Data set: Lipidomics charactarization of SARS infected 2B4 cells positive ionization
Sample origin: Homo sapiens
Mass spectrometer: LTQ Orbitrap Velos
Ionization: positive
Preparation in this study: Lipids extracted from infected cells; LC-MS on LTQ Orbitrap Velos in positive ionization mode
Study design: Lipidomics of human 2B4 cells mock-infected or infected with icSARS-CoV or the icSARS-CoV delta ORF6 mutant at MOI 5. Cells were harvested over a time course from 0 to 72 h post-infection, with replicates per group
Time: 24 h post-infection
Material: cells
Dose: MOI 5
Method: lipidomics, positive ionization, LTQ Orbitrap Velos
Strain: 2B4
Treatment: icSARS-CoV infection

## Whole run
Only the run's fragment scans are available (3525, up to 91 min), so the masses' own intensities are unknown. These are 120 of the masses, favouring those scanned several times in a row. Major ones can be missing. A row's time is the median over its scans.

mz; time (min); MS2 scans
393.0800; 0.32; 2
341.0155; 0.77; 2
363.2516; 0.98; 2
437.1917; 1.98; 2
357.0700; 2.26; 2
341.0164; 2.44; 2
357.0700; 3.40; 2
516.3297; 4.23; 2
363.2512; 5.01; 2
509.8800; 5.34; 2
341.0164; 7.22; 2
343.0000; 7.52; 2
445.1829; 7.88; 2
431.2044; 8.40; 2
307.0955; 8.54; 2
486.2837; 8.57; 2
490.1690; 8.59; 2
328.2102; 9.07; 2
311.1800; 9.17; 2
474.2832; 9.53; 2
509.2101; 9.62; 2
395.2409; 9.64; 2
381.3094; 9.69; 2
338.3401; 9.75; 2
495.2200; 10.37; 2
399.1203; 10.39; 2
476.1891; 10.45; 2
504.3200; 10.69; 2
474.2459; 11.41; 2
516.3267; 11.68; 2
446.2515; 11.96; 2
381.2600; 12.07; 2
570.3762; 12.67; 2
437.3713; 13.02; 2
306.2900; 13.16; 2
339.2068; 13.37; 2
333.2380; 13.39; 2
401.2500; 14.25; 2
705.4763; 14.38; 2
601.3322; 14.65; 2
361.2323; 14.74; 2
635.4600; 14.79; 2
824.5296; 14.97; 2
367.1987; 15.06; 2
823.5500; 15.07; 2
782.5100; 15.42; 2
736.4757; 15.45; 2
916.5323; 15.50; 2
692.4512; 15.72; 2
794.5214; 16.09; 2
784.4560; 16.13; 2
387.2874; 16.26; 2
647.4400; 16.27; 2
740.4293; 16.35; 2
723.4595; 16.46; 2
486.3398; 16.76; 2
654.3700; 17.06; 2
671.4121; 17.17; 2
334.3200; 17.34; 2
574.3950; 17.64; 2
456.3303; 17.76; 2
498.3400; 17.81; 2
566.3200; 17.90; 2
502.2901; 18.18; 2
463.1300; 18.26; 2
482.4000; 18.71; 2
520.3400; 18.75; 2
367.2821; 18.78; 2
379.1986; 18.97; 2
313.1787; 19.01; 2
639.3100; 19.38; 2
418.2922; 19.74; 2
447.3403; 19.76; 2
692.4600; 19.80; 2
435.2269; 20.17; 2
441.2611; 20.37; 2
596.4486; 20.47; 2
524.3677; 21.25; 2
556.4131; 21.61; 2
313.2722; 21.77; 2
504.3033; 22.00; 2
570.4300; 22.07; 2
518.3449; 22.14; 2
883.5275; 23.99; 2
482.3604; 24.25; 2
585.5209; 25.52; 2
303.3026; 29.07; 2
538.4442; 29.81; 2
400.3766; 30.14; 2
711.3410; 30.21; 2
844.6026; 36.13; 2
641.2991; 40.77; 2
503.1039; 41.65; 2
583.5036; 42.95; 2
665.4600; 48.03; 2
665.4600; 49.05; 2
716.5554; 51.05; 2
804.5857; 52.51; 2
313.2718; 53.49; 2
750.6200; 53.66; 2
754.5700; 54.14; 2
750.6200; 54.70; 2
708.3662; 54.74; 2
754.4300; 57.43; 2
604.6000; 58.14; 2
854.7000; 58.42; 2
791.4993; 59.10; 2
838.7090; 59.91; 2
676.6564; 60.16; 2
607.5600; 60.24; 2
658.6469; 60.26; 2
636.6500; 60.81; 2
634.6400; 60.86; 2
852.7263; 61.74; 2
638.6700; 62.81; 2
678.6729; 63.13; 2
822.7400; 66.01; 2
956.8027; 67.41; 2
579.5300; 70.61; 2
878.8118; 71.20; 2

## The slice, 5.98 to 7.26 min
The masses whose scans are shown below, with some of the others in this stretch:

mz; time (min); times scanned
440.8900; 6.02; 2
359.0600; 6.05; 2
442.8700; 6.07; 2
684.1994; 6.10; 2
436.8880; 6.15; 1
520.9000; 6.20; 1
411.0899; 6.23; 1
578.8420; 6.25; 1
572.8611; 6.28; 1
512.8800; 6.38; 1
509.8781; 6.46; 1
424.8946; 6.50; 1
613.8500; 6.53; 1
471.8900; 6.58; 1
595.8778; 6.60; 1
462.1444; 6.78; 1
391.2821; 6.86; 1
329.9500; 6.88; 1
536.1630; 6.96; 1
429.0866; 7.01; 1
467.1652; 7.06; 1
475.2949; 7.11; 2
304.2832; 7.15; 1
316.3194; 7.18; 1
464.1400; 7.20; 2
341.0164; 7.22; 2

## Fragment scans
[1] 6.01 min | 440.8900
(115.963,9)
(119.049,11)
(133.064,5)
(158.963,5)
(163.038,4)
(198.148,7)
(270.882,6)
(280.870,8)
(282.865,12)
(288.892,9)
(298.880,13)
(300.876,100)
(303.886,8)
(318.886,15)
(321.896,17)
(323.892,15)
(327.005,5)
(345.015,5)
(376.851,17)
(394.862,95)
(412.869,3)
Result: Likely inorganic or metal-containing ion.

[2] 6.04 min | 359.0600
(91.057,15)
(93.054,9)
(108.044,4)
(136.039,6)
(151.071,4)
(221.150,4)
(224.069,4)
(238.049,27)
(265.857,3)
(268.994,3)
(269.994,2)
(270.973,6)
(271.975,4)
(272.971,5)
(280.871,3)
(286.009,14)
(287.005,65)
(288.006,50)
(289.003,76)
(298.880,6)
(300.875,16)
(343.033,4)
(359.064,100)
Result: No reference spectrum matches. Formula: undetermined. Fragments with one fitting formula: 108.044 C6H6NO+, 93.054 C3H9O3+.

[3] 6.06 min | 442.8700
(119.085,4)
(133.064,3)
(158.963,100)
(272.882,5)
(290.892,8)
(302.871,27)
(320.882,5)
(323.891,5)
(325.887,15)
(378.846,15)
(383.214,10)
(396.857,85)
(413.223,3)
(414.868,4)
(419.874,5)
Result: Likely inorganic or metal-containing ion.

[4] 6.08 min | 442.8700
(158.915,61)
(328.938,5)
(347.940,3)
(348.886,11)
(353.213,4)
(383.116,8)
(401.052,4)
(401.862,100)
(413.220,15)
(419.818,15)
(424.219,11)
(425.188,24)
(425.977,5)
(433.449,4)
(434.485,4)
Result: Likely inorganic or metal-containing ion. A better scan would help confirm this.

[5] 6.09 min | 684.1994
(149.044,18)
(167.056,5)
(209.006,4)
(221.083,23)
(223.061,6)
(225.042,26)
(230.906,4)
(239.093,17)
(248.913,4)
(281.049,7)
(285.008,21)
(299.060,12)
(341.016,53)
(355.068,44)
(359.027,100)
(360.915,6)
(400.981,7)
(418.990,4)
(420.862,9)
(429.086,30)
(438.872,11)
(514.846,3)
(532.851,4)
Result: Likely siloxane background ion.

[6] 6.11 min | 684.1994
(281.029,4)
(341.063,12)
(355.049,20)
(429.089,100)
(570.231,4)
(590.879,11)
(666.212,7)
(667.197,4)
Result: Likely siloxane background ion. A better scan would help confirm this.

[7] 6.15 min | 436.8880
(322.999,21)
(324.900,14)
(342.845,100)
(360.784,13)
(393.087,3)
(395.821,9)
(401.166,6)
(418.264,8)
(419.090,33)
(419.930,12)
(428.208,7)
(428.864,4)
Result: Likely inorganic or metal-containing ion. A better scan would help confirm this.

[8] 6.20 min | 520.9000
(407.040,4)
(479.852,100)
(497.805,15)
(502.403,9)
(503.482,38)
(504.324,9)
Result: Likely inorganic or metal-containing ion. A better scan would help confirm this.

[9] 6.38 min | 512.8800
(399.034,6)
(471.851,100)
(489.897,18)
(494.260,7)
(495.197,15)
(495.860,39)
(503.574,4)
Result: Likely inorganic or metal-containing ion. A better scan would help confirm this.

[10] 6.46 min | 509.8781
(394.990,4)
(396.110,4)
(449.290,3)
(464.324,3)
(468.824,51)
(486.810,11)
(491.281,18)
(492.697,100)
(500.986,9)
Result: Likely inorganic or metal-containing ion. A better scan would help confirm this.

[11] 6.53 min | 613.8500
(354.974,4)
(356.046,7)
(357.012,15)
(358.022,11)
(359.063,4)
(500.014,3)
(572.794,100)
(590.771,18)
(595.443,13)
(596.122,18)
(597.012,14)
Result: Likely inorganic or metal-containing ion. A better scan would help confirm this.

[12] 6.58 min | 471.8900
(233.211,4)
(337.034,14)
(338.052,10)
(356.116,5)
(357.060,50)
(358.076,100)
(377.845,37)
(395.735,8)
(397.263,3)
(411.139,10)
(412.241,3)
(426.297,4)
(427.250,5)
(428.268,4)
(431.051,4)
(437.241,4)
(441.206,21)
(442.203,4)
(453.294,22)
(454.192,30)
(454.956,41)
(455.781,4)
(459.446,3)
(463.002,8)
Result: Likely inorganic or metal-containing ion. A better scan would help confirm this.

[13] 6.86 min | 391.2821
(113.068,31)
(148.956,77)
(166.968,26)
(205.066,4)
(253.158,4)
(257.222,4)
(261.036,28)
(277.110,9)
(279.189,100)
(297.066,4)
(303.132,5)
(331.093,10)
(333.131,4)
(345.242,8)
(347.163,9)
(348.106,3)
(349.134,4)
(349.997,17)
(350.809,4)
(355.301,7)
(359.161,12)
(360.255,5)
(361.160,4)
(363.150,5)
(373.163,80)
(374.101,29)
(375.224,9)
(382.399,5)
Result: Tentative composition C24H39O4+. Some main peaks are unassigned, so the spectrum may be mixed.

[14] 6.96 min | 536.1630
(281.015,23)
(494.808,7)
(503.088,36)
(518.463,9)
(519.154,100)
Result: Likely siloxane background ion. A better scan would help confirm this.

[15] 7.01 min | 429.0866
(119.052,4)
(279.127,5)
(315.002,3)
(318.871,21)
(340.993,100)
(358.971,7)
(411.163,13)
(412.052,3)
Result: Likely siloxane background ion. A better scan would help confirm this.

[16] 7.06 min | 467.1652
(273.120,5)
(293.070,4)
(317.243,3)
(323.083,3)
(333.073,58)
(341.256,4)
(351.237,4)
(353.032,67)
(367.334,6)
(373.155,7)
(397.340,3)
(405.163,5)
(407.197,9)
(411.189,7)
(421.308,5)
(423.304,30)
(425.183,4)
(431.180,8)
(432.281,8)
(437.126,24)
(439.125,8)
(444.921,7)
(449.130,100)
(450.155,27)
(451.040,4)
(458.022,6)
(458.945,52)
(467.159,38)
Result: Tentative composition C24H28NaO8+. Some main peaks are unassigned, so the spectrum may be mixed.

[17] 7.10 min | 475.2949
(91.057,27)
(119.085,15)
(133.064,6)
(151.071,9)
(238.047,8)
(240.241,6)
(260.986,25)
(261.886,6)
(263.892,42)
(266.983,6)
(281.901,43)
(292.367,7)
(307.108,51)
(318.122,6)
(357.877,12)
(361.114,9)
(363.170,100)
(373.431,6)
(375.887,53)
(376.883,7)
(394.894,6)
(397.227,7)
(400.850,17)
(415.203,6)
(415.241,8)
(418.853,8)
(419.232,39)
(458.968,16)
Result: C28H44O4P+; most likely C28H43O4P as [M+H]+. No structure assigned.

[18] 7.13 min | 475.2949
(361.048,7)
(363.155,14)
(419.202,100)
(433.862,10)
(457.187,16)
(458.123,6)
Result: Tentative composition C28H44O4P+. A better scan would help confirm this. Some main peaks are unassigned, so the spectrum may be mixed.

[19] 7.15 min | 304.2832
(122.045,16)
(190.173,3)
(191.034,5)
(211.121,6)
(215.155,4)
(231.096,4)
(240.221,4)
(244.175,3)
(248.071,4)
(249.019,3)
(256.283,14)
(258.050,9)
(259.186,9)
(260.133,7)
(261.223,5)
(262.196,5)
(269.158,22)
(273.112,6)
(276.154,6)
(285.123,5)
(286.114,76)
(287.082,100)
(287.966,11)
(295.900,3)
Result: The ion is C17H38NO3+. A better scan would help confirm this. Some main peaks are unassigned, so the spectrum may be mixed.

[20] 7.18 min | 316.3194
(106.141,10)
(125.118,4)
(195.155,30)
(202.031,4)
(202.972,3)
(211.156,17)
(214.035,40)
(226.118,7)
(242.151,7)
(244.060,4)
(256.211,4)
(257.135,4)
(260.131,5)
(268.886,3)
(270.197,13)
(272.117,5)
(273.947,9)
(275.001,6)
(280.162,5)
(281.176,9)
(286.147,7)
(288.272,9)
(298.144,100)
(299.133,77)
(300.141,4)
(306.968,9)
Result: Tentative composition C19H42NO2+. Some main peaks are unassigned, so the spectrum may be mixed.

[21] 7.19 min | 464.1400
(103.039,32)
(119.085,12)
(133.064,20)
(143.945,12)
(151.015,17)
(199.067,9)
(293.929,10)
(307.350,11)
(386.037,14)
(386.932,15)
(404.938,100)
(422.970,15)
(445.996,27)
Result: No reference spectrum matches. Formula: undetermined. Fragments with one fitting formula: 119.085 C9H11+, 103.039 C4H7O3+.

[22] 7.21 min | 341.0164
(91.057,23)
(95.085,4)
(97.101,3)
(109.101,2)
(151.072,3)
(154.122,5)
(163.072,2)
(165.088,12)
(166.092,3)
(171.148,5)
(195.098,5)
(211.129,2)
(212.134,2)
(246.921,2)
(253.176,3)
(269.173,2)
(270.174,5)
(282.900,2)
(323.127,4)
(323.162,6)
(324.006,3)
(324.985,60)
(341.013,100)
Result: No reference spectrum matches. Ranked ion formulas (unconfirmed): C14H14ClN2O2S2+, score 0.13. Fragments with one fitting formula: 95.085 C7H11+.

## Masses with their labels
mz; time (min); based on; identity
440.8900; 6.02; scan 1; probably an inorganic or metal-containing ion
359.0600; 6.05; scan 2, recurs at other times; unassigned (perhaps background, or a peak's tail)
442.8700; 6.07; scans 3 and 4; probably an inorganic or metal-containing ion
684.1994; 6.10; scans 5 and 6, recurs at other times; probably a siloxane background ion (perhaps background, or a peak's tail)
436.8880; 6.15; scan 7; probably an inorganic or metal-containing ion
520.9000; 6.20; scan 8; probably an inorganic or metal-containing ion
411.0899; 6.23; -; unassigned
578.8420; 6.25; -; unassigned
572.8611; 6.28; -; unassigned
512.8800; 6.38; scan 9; probably an inorganic or metal-containing ion
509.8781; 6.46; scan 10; probably an inorganic or metal-containing ion
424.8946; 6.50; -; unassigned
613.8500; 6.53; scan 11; probably an inorganic or metal-containing ion
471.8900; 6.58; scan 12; probably an inorganic or metal-containing ion
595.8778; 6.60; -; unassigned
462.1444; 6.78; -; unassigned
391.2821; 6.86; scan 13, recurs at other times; tentatively C24H39O4+ (the spectrum may be mixed) (perhaps background, or a peak's tail)
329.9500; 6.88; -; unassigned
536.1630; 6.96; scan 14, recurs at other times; probably a siloxane background ion (perhaps background, or a peak's tail)
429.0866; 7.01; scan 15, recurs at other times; probably a siloxane background ion (perhaps background, or a peak's tail)
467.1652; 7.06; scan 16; tentatively C24H28NaO8+ (the spectrum may be mixed)
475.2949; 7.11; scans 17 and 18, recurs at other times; probably C28H43O4P [M+H]+ (perhaps background, or a peak's tail)
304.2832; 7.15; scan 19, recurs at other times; probably C17H38NO3+ (the spectrum may be mixed) (perhaps background, or a peak's tail)
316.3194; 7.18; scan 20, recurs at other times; tentatively C19H42NO2+ (the spectrum may be mixed) (perhaps background, or a peak's tail)
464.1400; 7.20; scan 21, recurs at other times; unassigned (perhaps background, or a peak's tail)
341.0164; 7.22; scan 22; unassigned